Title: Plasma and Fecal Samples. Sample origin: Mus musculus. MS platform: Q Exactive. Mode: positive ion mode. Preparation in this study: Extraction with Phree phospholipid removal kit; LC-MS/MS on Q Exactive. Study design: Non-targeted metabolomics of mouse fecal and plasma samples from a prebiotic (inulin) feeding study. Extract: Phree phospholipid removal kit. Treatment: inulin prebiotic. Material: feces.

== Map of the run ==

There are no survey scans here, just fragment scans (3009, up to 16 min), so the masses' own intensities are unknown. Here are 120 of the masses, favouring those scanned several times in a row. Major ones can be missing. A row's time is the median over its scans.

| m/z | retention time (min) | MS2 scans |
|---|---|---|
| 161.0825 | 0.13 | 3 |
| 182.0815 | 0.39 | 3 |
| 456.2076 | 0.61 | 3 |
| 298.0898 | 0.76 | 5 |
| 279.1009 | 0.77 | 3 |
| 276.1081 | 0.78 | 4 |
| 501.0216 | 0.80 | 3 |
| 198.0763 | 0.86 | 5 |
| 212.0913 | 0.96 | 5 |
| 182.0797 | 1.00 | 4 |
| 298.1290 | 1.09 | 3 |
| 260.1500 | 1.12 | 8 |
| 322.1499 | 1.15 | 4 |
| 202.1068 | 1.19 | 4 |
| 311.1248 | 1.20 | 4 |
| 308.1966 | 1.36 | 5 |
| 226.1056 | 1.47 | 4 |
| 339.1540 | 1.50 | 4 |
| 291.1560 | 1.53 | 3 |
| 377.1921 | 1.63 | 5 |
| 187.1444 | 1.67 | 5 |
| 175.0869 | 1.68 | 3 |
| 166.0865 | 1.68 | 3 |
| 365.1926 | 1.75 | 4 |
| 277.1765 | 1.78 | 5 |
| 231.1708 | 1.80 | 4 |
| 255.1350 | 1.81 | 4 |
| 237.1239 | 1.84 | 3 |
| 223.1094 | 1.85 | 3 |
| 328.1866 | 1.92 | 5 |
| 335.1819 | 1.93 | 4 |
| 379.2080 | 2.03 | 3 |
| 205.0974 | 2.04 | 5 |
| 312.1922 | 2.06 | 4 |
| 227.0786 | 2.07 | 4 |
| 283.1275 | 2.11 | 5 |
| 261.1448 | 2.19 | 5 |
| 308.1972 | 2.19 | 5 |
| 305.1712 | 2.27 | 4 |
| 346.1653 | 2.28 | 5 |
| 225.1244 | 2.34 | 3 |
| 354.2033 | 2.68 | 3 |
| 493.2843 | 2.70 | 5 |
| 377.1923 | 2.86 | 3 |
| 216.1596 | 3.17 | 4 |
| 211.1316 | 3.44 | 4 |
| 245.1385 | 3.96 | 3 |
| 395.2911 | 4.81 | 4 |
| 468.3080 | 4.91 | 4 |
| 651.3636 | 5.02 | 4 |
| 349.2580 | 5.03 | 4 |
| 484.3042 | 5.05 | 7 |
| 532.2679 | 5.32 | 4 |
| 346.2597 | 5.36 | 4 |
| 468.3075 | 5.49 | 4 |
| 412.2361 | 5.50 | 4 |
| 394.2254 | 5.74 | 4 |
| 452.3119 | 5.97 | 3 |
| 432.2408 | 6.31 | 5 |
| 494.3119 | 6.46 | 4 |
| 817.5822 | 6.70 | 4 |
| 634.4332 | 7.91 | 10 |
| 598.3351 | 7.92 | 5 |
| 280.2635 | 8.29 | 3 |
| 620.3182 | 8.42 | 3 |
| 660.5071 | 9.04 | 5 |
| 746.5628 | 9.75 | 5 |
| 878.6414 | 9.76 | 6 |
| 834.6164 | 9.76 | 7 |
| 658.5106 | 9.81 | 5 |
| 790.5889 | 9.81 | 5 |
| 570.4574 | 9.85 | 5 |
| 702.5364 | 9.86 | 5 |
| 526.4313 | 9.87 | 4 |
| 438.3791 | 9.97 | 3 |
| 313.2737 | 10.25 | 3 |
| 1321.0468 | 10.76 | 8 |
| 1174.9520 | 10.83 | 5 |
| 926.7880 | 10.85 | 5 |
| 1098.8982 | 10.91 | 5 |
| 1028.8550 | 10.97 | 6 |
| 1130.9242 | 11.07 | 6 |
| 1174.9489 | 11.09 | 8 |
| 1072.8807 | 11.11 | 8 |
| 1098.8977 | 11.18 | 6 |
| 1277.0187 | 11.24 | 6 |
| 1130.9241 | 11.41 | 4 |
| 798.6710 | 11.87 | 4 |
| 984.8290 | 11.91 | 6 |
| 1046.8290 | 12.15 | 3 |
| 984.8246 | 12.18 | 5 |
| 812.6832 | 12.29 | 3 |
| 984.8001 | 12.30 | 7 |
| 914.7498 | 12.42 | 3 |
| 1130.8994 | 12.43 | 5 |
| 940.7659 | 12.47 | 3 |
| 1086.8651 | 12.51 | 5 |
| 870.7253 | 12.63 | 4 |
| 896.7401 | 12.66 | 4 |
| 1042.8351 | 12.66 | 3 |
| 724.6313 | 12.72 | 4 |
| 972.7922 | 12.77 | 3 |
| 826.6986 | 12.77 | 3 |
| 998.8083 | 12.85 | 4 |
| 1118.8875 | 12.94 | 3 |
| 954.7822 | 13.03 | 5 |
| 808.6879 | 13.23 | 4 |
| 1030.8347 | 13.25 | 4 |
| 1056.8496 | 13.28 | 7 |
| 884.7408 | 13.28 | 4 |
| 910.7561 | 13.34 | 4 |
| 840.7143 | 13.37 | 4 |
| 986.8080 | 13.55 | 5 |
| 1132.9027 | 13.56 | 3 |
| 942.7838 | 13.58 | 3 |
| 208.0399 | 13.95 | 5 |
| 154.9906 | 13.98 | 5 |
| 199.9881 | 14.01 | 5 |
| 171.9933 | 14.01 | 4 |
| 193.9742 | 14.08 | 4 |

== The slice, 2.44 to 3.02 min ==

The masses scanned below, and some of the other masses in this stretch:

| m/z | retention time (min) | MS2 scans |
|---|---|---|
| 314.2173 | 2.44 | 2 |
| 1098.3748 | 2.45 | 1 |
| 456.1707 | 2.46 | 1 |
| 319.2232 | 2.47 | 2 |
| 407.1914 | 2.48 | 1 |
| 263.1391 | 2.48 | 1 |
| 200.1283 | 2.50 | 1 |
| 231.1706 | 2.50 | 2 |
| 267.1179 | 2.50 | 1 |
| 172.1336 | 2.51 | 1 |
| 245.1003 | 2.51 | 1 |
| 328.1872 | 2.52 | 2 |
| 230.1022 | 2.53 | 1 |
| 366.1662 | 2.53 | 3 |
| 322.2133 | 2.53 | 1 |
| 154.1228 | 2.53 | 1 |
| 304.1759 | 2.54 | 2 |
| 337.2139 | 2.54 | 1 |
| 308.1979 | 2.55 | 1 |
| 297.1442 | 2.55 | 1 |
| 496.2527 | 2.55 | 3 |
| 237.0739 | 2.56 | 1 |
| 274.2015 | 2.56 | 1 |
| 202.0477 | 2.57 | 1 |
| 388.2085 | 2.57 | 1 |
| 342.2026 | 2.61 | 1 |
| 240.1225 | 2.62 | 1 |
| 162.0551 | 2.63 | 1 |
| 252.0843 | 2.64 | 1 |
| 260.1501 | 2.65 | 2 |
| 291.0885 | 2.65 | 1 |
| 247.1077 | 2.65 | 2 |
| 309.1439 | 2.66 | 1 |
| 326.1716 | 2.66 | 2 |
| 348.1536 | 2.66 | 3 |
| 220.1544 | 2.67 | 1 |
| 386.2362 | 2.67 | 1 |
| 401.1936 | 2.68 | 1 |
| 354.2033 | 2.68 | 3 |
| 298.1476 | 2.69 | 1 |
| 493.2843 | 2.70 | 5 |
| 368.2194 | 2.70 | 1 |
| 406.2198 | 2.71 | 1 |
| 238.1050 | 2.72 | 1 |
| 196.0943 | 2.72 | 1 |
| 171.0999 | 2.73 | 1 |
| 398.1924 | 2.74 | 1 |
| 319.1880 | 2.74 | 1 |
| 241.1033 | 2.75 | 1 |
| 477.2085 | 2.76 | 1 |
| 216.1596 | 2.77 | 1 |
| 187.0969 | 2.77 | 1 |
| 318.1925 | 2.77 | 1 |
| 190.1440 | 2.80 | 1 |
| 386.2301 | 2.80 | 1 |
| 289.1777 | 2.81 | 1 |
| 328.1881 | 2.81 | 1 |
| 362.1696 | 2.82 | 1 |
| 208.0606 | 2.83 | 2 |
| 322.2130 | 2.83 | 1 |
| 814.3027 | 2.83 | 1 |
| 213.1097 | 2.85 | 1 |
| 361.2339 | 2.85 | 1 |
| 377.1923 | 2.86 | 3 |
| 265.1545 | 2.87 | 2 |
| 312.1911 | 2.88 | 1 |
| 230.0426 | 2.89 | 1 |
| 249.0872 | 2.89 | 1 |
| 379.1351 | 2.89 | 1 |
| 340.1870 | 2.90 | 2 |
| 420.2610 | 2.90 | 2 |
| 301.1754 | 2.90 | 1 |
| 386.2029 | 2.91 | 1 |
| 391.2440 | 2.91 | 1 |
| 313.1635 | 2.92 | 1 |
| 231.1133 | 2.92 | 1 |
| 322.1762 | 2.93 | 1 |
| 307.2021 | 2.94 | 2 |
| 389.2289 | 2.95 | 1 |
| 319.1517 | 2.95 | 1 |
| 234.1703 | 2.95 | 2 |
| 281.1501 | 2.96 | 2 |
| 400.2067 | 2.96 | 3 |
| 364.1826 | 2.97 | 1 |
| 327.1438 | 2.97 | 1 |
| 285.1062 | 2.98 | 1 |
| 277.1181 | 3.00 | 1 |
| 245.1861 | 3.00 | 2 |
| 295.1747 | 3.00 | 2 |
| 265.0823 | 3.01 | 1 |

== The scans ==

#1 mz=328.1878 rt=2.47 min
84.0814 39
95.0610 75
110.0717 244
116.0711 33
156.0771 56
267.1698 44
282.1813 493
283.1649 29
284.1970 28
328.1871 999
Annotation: Level 3: related to the [M+H]+ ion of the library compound, CCCCCCCCC(=O)NC(Cc1c[nH]cn1)C(=O)O, with +O2 (+31.9898 Da). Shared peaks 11, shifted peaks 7. That gives C15H25N3O5 ([M+H]+). Most simply two more oxygens, position undetermined. The link is tentative.
Fragment ions:
- 84.0814 C5H10N+
- 95.0610 C5H7N2+
- 110.0717 C5H8N3+
- 116.0711 C5H10NO2+
- 156.0771 C6H10N3O2+
- 267.1698 C14H23N2O3+
- 282.1813 C14H24N3O3+
- 283.1649 C14H23N2O4+
- 284.1970 C14H26N3O3+
- 328.1871 precursor

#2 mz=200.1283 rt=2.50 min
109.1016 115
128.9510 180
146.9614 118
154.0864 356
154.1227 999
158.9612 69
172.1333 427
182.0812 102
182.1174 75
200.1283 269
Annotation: Composition C10H18NO3+; not identified further.
Fragment ions:
- 109.1016 C8H13+
- 154.0864 C8H12NO2+
- 154.1227 C9H16NO+
- 172.1333 C9H18NO2+
- 182.1174 C10H16NO2+
- 200.1283 precursor

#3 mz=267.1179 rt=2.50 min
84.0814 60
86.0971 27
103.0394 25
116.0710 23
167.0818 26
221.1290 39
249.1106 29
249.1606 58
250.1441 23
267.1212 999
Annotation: Low-mass fragments fit 167.0818 C8H11N2O2+, 116.0710 C5H10NO2+, 103.0394 C4H7O3+, 86.0971 C5H12N+, 84.0814 C5H10N+.

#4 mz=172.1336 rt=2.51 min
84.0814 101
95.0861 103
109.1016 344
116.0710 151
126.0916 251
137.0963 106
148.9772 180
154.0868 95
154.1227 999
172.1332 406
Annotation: Composition C9H18NO2+; not identified further.
Fragment ions:
- 84.0814 C5H10N+
- 95.0861 C7H11+
- 109.1016 C8H13+
- 116.0710 C5H10NO2+
- 126.0916 C7H12NO+
- 137.0963 C9H13O+
- 154.1227 C9H16NO+
- 172.1332 precursor

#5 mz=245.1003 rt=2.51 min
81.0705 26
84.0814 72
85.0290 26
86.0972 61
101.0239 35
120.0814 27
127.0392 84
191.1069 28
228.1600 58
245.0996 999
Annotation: Low-mass fragments fit 127.0392 C6H7O3+, 120.0814 C8H10N+, 86.0972 C5H12N+, 84.0814 C5H10N+, 81.0705 C6H9+.

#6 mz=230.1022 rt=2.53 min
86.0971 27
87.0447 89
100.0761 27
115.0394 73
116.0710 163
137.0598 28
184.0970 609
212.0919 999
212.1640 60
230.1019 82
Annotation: [M+H]+ of C10H15NO5, probably 1-(4-carboxybutanoyl)pyrrolidine-2-carboxylic acid, O=C(O)CCCC(=O)N1CCCC1C(=O)O. Class: Carboxylic acids and derivatives.
Fragment ions:
- 87.0447 C4H7O2+ from *CCCC(=O)O
- 115.0394 C5H7O3+ from *C(=O)CCCC(=O)O
- 116.0710 C5H10NO2+ from *N1CCCC1C(=O)O
- 184.0970 C9H14NO3+
- 212.0919 C10H14NO4+
- 230.1019 precursor
Structure candidates for C10H15NO5 [M+H]+, most likely first:
- 0.72 1-(4-carboxybutanoyl)pyrrolidine-2-carboxylic acid, O=C(O)CCCC(=O)N1CCCC1C(=O)O
- 0.03 1-[(3R)-3-carboxybutanoyl]pyrrolidine-2-carboxylic acid, CC(CC(=O)N1CCCC1C(=O)O)C(=O)O
- 0.25 none of these

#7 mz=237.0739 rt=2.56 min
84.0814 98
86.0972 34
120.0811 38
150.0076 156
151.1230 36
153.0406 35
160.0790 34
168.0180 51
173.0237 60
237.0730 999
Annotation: Low-mass fragments fit 86.0972 C5H12N+, 84.0814 C5H10N+.

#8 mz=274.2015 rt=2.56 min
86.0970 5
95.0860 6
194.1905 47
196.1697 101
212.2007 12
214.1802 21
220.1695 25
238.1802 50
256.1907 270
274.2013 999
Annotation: C14H28NO4+; most likely C14H27NO4 as [M+H]+. No structure assigned.
Fragment ions:
- 194.1905 C13H24N+
- 196.1697 C12H22NO+
- 212.2007 C13H26NO+
- 214.1802 C12H24NO2+
- 220.1695 C14H22NO+
- 238.1802 C14H24NO2+
- 256.1907 C14H26NO3+
- 274.2013 precursor

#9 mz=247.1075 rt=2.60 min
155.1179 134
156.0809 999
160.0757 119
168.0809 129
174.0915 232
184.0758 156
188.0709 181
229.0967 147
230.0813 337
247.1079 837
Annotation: C13H15N2O3+; most likely C13H14N2O3 as [M+H]+. No structure assigned.
Fragment ions:
- 156.0809 C11H10N+
- 160.0757 C10H10NO+
- 168.0809 C12H10N+
- 174.0915 C11H12NO+
- 184.0758 C12H10NO+
- 188.0709 C11H10NO2+
- 229.0967 C13H13N2O2+
- 230.0813 C13H12NO3+
- 247.1079 precursor
Structure candidates for C13H14N2O3 [M+H]+, most likely first:
- 0.43 O=C(O)C1Cc2c([nH]c3ccccc23)C(CO)N1
- 0.04 2-amino-5-(1H-indol-3-yl)-4-oxopentanoic acid, NC(CC(=O)Cc1c[nH]c2ccccc12)C(=O)O
- 0.53 none of these

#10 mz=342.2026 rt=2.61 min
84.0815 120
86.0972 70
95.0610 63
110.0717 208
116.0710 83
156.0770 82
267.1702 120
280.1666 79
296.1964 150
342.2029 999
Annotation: C16H28N3O5+; most likely C16H27N3O5 as [M+H]+. No structure assigned.
Fragment ions:
- 84.0815 C5H10N+
- 86.0972 C5H12N+
- 95.0610 C5H7N2+
- 110.0717 C5H8N3+
- 116.0710 C5H10NO2+
- 156.0770 C6H10N3O2+
- 267.1702 C14H23N2O3+
- 280.1666 C14H22N3O3+
- 296.1964 C15H26N3O3+
- 342.2029 precursor

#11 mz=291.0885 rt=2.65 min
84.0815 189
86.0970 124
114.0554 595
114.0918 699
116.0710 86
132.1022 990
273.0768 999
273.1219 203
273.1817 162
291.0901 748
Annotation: Low-mass fragments fit 86.0970 C5H12N+, 84.0815 C5H10N+.

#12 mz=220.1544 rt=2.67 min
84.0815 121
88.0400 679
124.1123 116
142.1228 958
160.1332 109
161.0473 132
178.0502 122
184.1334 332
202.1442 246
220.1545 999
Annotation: Composition C10H22NO4+; not identified further.
Fragment ions:
- 84.0815 C5H10N+
- 88.0400 C3H6NO2+
- 124.1123 C8H14N+
- 142.1228 C8H16NO+
- 160.1332 C8H18NO2+
- 184.1334 C10H18NO2+
- 202.1442 C10H20NO3+
- 220.1545 precursor

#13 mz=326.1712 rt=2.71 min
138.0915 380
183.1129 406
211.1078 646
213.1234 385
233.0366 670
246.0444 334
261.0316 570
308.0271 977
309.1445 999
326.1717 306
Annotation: C15H24N3O5+; most likely C15H23N3O5 as [M+H]+. No structure assigned.
Fragment ions:
- 138.0915 C8H12NO+
- 183.1129 C9H15N2O2+
- 211.1078 C10H15N2O3+
- 213.1234 C10H17N2O3+
- 309.1445 C15H21N2O5+
- 326.1717 precursor

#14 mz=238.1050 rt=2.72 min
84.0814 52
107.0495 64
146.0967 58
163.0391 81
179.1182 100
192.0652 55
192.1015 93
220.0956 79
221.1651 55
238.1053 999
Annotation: Losses from the precursor: H2O to 220.0956. Low-mass fragments fit 84.0814 C5H10N+.

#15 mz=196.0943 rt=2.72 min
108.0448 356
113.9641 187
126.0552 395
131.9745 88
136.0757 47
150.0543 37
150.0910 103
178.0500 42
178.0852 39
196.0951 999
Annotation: Tentative composition C8H15NNaO3+. This spectrum alone may not be enough to confirm it.
Fragment ions:
- 108.0448 C6H6NO+
- 126.0552 C6H8NO2+
- 136.0757 C8H10NO+
- 196.0951 precursor
Structure candidates for C8H15NO3 [M+Na]+, most likely first:
- 0.22 N-acetyl-l-leucine, CC(=O)NC(CC(C)C)C(=O)O
- 0.10 N-Acetyl-allo-isoleucine, CCC(C)C(NC(C)=O)C(=O)O
- 0.68 none of these

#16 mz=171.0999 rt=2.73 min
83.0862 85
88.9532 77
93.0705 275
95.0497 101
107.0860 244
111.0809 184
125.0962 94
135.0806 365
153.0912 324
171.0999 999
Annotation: Low-mass fragments fit 125.0962 C8H13O+, 95.0497 C6H7O+.

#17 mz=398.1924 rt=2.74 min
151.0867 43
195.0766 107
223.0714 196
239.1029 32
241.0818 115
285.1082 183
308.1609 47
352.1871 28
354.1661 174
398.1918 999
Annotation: Candidate ion formulas, none certain: C18H28N3O7+ 0.88. The first would be C18H27N3O7 as [M+H]+. If C18H28N3O7+: assigned product ions: 354.1661 C16H24N3O6+, 352.1871 C17H26N3O5+, 308.1609 C15H22N3O4+, 285.1082 C12H17N2O6+, 241.0818 C10H13N2O5+, 239.1029 C11H15N2O4+, 223.0714 C10H11N2O4+, 195.0766 C9H11N2O3+, 151.0867 C8H11N2O+. Losses from the precursor: CH2O2 to 352.1871.

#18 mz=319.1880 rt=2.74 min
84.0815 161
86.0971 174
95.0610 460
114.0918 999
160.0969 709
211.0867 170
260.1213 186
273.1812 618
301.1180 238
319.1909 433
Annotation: Tentative composition C14H27N2O6+.
Fragment ions:
- 84.0815 C5H10N+
- 86.0971 C5H12N+
- 95.0610 C5H7N2+
- 114.0918 C6H12NO+
- 160.0969 C7H14NO3+
- 273.1812 C13H25N2O4+

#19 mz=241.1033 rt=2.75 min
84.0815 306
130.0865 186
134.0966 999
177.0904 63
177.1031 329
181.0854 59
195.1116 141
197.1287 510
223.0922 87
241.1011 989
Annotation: Unknown.

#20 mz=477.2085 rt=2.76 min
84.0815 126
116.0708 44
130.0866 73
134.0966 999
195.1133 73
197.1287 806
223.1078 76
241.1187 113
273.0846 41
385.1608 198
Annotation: Candidate ion formulas, none certain: C20H33N2O11+ 0.61. If C20H33N2O11+: assigned ions: 385.1608 C17H25N2O8+, 241.1187 C11H17N2O4+, 223.1078 C11H15N2O3+, 197.1287 C10H17N2O2+, 195.1133 C10H15N2O2+, 134.0966 C9H12N+, 130.0866 C6H12NO2+, 116.0708 C5H10NO2+, 84.0815 C5H10N+.

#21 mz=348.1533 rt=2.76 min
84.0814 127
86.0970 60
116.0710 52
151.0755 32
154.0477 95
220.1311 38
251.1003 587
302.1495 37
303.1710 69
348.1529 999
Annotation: Elutes with scan 13, and together they fit one molecule, C15H23N3O5, as [M+H]+ there and [M+Na]+ here. That would make the ion C15H23N3NaO5+.
Fragment ions:
- 84.0814 C5H10N+
- 86.0970 C5H12N+
- 116.0710 C5H10NO2+
- 151.0755 C9H11O2+
- 154.0477 C5H9NNaO3+
- 220.1311 C11H19NNaO2+
- 251.1003 C10H16N2NaO4+
- 302.1495 C14H21N3NaO3+
- 348.1529 precursor
Structure candidates for C15H23N3O5 [M+Na]+, most likely first:
- 0.20 O=C(O)C1CCCN1C(=O)C1CCCN1C(=O)C1CC(O)CN1
- 0.09 CC(=O)NC(C)C(=O)N1CCCC1C(=O)N1CCCC1C(=O)O (in silico)
- 0.71 none of these

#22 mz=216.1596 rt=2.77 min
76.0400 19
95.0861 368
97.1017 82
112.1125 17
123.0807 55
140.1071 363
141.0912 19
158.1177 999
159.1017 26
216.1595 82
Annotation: Composition C11H22NO3+; not identified further.
Fragment ions:
- 95.0861 C7H11+
- 97.1017 C7H13+
- 123.0807 C8H11O+
- 140.1071 C8H14NO+
- 158.1177 C8H16NO2+
- 216.1595 precursor

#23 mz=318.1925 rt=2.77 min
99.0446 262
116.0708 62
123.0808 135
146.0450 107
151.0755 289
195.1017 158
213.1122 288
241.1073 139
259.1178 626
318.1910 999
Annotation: Tentative composition C15H28NO6+.
Fragment ions:
- 99.0446 C5H7O2+
- 116.0708 C5H10NO2+
- 123.0808 C8H11O+
- 146.0450 C5H8NO4+
- 151.0755 C9H11O2+
- 213.1122 C11H17O4+
- 241.1073 C12H17O5+
- 259.1178 C12H19O6+
- 318.1910 precursor

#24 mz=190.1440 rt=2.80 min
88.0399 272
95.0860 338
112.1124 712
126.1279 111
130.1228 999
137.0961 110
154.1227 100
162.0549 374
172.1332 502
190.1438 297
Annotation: C9H20NO3+; most likely C9H19NO3 as [M+H]+. No structure assigned. Class: Carboxylic acids and derivatives.
Fragment ions:
- 88.0399 C3H6NO2+
- 95.0860 C7H11+
- 112.1124 C7H14N+
- 126.1279 C8H16N+
- 130.1228 C7H16NO+
- 137.0961 C9H13O+
- 154.1227 C9H16NO+
- 172.1332 C9H18NO2+
- 190.1438 precursor
Structure candidates for C9H19NO3 [M+H]+, most likely first:
- 0.12 CCCCCC(O)C(N)CC(=O)O (in silico)
- 0.05 CCCCC(O)CC(N)CC(=O)O (in silico)
- 0.83 none of these

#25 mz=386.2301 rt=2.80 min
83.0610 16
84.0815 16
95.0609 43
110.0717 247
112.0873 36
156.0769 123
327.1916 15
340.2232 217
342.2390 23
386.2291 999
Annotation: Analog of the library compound (CCCCCC(C)NC(Cc1cnc[nH]1)C(=O)O); mass difference +132.0423, +C5H8O4. 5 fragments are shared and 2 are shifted. So [M+H]+ of C18H31N3O6. The scaffold is a hypothesis.
Fragment ions:
- 83.0610 C4H7N2+
- 95.0609 C5H7N2+
- 110.0717 C5H8N3+
- 112.0873 C5H10N3+
- 156.0769 C6H10N3O2+
- 340.2232 C17H30N3O4+
- 342.2390 C17H32N3O4+
- 386.2291 precursor

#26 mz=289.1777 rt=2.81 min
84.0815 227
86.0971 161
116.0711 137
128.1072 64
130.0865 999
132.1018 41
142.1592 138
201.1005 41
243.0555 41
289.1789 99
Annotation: C13H25N2O5+; most likely C13H24N2O5 as [M+H]+. No structure assigned. Class: Carboxylic acids and derivatives.
Fragment ions:
- 84.0815 C5H10N+
- 86.0971 C5H12N+
- 116.0711 C5H10NO2+
- 128.1072 C7H14NO+
- 130.0865 C6H12NO2+
- 132.1018 C6H14NO2+
- 142.1592 C9H20N+
- 289.1789 precursor

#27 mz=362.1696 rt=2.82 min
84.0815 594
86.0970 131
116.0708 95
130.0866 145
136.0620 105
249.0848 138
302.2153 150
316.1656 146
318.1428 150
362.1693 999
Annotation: Tentative composition C16H25N3NaO5+. Another ion of the same compound would help confirm this.
Fragment ions:
- 84.0815 C5H10N+
- 86.0970 C5H12N+
- 116.0708 C5H10NO2+
- 130.0866 C6H12NO2+
- 249.0848 C10H14N2NaO4+
- 318.1428 C14H21N3NaO4+
- 362.1693 precursor

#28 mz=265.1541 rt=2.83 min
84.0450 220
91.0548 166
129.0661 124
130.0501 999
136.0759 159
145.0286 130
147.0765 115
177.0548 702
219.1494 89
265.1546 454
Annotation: [M+H]+ of C14H20N2O3, probably Feruloylputrescine, COc1cc(C=CC(=O)NCCCCN)ccc1O. Class: Cinnamic acids and derivatives.
Fragment ions:
- 84.0450 C4H6NO+
- 91.0548 C7H7+ benzyl/tropylium
- 129.0661 C5H9N2O2+
- 130.0501 C5H8NO3+
- 136.0759 C8H10NO+
- 145.0286 C9H5O2+
- 147.0765 C5H11N2O3+
- 177.0548 C10H9O3+ feruloyl acylium
- 219.1494 C13H19N2O+
- 265.1546 precursor
Structure candidates for C14H20N2O3 [M+H]+, most likely first:
- 0.83 Feruloylputrescine, COc1cc(C=CC(=O)NCCCCN)ccc1O
- 0.03 COc1ccc(C=CC(=O)NCCCCN)cc1O
- 0.14 none of these

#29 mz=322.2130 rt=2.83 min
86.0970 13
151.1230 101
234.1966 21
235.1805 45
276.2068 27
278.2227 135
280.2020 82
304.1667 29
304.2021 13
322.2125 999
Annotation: Tentative composition C17H28N3O3+.
Fragment ions:
- 86.0970 C5H12N+
- 151.1230 C9H15N2+
- 234.1966 C14H24N3+
- 235.1805 C14H23N2O+
- 276.2068 C16H26N3O+
- 278.2227 C16H28N3O+
- 280.2020 C15H26N3O2+
- 304.2021 C17H26N3O2+
- 322.2125 precursor
Structure candidates for C17H27N3O3 [M+H]+, most likely first:
- 0.16 CC(=O)NC(CCCCNCCCCc1cccnc1)C(=O)O (in silico)
- 0.84 none of these

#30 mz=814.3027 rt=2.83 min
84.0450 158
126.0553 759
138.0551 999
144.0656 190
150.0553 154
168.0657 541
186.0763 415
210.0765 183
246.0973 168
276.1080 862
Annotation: Low-mass fragments fit 144.0656 C6H10NO3+, 138.0551 C7H8NO2+, 126.0553 C6H8NO2+, 84.0450 C4H6NO+.

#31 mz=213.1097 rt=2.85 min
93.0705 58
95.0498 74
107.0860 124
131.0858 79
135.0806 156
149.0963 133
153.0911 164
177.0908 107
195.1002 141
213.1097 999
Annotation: Losses from the precursor: H2O to 195.1002.

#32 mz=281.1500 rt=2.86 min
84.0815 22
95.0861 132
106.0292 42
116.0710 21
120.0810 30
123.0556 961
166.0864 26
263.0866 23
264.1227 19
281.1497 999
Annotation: Tentative composition C14H21N2O4+.
Fragment ions:
- 95.0861 C7H11+
- 106.0292 C6H4NO+
- 123.0556 C6H7N2O+
- 281.1497 precursor

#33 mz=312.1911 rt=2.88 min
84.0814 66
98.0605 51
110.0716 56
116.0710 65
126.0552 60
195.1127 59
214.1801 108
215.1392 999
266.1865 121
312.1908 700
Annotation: [M+H]+ of C15H25N3O4; a weak lead is Pro-Pro-Val, CC(C)C(NC(=O)C1CCCN1C(=O)C1CCCN1)C(=O)O or something close to it. Class: Polypeptides.
Fragment ions:
- 84.0814 C5H10N+
- 98.0605 C5H8NO+
- 110.0716 C5H8N3+
- 116.0710 C5H10NO2+
- 126.0552 C6H8NO2+
- 195.1127 C10H15N2O2+
- 214.1801 C12H24NO2+
- 215.1392 C10H19N2O3+
- 266.1865 C14H24N3O2+
- 312.1908 precursor

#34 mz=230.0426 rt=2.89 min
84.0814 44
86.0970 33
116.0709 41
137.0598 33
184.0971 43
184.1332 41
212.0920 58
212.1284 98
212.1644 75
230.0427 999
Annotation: Composition C10H9NNaO4+; not identified further. Another ion of the same compound would help confirm this.

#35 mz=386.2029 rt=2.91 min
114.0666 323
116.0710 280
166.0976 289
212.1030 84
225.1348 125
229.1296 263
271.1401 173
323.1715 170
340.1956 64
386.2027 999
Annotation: C16H28N5O6+; most likely C16H27N5O6 as [M+H]+. No structure assigned. Class: Carboxylic acids and derivatives.
Fragment ions:
- 114.0666 C4H8N3O+
- 116.0710 C5H10NO2+
- 166.0976 C8H12N3O+
- 212.1030 C9H14N3O3+
- 229.1296 C9H17N4O3+
- 271.1401 C11H19N4O4+
- 323.1715 C15H23N4O4+
- 386.2027 precursor

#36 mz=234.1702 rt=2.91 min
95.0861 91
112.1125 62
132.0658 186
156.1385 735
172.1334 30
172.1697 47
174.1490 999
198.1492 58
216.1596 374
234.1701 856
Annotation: C11H24NO4+; most likely C11H23NO4 as [M+H]+. No structure assigned.
Fragment ions:
- 95.0861 C7H11+
- 112.1125 C7H14N+
- 132.0658 C5H10NO3+
- 156.1385 C9H18NO+
- 172.1697 C10H22NO+
- 174.1490 C9H20NO2+
- 198.1492 C11H20NO2+
- 216.1596 C11H22NO3+
- 234.1701 precursor
Structure candidates for C11H23NO4 [M+H]+, most likely first:
- 0.10 CCCCCC(O)C(CC(=O)O)NCCO (in silico)
- 0.90 none of these

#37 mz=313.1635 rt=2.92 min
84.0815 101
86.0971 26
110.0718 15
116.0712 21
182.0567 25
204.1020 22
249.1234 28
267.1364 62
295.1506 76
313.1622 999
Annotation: Low-mass fragments fit 116.0712 C5H10NO2+, 86.0971 C5H12N+, 84.0815 C5H10N+.

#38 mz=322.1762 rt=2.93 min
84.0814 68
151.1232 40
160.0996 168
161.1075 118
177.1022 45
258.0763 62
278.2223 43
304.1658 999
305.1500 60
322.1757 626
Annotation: Composition C16H24N3O4+; not identified further.
Fragment ions:
- 84.0814 C5H10N+
- 160.0996 C10H12N2+•
- 161.1075 C10H13N2+
- 177.1022 C10H13N2O+
- 304.1658 C16H22N3O3+
- 305.1500 C16H21N2O4+
- 322.1757 precursor

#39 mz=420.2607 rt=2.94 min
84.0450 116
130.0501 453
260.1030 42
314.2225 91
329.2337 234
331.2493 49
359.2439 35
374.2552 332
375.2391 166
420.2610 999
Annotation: Losses from the precursor: CH3NO to 375.2391, CH2O2 to 374.2552. Low-mass fragments fit 130.0501 C5H8NO3+, 84.0450 C4H6NO+.

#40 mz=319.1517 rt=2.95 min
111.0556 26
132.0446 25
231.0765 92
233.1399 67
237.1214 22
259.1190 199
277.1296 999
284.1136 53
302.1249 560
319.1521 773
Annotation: Tentative composition C14H19N6O3+.
Fragment ions:
- 231.0765 C12H11N2O3+
- 233.1399 C12H17N4O+
- 259.1190 C13H15N4O2+
- 277.1296 C13H17N4O3+
- 284.1136 C14H14N5O2+
- 302.1249 C14H16N5O3+
- 319.1521 precursor

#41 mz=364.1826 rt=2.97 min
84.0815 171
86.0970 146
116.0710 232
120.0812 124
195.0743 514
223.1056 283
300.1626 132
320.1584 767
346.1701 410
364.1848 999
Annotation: Low-mass fragments fit 120.0812 C8H10N+, 116.0710 C5H10NO2+, 86.0970 C5H12N+, 84.0815 C5H10N+.

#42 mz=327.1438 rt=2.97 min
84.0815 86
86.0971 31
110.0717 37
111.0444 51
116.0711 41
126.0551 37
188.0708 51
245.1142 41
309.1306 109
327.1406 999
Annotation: Low-mass fragments fit 126.0551 C6H8NO2+, 116.0711 C5H10NO2+, 111.0444 C6H7O2+, 86.0971 C5H12N+, 84.0815 C5H10N+.

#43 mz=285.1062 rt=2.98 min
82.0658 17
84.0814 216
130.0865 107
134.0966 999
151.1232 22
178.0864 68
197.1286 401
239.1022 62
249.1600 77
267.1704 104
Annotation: Low-mass fragments fit 134.0966 C9H12N+, 130.0865 C6H12NO2+, 84.0814 C5H10N+.

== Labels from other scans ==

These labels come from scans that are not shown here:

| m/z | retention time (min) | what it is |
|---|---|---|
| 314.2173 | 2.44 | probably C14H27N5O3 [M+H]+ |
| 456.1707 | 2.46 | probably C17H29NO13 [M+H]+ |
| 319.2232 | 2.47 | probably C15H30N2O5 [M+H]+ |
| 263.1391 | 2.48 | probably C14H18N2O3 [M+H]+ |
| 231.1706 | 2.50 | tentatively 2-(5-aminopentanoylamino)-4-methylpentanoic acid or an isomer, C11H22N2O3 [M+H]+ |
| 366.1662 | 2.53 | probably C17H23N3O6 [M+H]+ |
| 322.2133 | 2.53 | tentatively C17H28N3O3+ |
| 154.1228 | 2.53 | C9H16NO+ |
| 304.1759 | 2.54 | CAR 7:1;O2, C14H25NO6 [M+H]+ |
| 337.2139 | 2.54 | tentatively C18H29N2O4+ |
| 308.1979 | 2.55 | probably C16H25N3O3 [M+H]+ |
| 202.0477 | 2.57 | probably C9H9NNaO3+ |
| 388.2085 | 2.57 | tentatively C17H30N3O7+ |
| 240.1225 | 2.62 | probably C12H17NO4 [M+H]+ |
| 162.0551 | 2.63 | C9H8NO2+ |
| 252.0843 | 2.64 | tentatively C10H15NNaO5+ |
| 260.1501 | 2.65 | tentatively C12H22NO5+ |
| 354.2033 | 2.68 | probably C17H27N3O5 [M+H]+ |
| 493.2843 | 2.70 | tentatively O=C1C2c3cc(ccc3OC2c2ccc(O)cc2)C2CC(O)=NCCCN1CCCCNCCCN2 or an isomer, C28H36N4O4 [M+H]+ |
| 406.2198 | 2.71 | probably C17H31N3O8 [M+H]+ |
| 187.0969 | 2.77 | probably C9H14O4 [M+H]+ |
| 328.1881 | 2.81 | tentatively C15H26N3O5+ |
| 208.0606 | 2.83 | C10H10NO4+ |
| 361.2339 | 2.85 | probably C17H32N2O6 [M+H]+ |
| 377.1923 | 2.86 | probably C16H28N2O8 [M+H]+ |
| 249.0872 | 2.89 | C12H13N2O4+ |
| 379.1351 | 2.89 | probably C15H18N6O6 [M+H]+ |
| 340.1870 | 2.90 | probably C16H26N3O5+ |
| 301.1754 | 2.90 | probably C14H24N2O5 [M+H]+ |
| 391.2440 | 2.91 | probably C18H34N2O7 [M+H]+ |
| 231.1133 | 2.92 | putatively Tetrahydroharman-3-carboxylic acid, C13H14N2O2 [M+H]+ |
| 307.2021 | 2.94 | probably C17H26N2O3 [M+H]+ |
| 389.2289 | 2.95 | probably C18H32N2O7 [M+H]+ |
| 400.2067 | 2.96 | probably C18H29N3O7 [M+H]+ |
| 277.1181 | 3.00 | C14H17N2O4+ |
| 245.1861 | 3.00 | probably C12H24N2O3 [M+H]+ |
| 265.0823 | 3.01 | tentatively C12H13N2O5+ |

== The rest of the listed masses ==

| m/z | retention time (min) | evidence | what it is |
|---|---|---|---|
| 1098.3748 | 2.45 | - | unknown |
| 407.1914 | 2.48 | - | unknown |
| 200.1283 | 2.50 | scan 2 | C10H18NO3+ |
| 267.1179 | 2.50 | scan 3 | unknown |
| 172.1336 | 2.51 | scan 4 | C9H18NO2+ |
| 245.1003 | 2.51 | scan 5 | unknown |
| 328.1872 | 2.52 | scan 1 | probably C15H25N3O5 [M+H]+ |
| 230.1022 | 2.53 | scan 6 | likely 1-(4-carboxybutanoyl)pyrrolidine-2-carboxylic acid, C10H15NO5 [M+H]+ |
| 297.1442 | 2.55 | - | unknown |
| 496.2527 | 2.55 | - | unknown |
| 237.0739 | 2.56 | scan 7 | unknown |
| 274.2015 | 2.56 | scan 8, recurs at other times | probably C14H27NO4 [M+H]+ (perhaps background, or a peak's tail) |
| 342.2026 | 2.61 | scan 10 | probably C16H27N3O5 [M+H]+ |
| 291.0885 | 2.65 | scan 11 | unknown |
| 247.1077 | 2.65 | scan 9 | probably C13H14N2O3 [M+H]+ |
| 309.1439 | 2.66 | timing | probably [M+H-NH3]+ of the molecule that gives 326.1716 (C15H23N3O5) |
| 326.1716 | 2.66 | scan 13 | probably C15H23N3O5 [M+H]+ |
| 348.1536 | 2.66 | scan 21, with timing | probably [M+Na]+ of the molecule that gives 326.1716 (C15H23N3O5) |
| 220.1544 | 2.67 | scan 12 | C10H22NO4+ |
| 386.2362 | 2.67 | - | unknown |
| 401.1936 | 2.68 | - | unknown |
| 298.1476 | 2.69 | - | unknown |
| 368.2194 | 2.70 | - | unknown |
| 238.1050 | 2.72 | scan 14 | unknown |
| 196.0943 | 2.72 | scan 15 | tentatively C8H15NNaO3+ |
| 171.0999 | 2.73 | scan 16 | unknown |
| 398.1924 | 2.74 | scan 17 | unknown |
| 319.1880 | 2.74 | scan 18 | tentatively C14H27N2O6+ |
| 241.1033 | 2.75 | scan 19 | unknown |
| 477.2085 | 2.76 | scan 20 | unknown |
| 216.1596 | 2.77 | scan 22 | C11H22NO3+ |
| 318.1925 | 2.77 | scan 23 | tentatively C15H28NO6+ |
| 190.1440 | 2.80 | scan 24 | probably C9H19NO3 [M+H]+ |
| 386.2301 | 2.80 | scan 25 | probably C18H31N3O6 [M+H]+ |
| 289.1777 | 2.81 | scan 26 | probably C13H24N2O5 [M+H]+ |
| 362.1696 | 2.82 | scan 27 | tentatively C16H25N3NaO5+ |
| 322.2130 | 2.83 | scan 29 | tentatively C17H28N3O3+ |
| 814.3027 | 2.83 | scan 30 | unknown |
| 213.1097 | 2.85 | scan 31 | unknown |
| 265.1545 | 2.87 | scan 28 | likely Feruloylputrescine, C14H20N2O3 [M+H]+ |
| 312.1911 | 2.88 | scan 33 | tentatively Pro-Pro-Val or an isomer, C15H25N3O4 [M+H]+ |
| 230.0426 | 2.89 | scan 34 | probably C10H9NNaO4+ |
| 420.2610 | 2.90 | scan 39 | unknown |
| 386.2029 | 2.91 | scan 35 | probably C16H27N5O6 [M+H]+ |
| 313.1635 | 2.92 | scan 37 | unknown |
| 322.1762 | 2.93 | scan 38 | C16H24N3O4+ |
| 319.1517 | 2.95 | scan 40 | tentatively C14H19N6O3+ |
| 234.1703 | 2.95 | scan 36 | probably C11H23NO4 [M+H]+ |
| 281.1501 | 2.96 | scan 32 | tentatively C14H21N2O4+ |
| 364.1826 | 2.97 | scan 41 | unknown |
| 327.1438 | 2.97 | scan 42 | unknown |
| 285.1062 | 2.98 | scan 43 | unknown |
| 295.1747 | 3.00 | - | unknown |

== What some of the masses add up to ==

- At 2.66 min, 3 masses probably come from one molecule, C15H23N3O5: 326.1716 [M+H]+, 348.1536 [M+Na]+ and 309.1439 [M+H-NH3]+.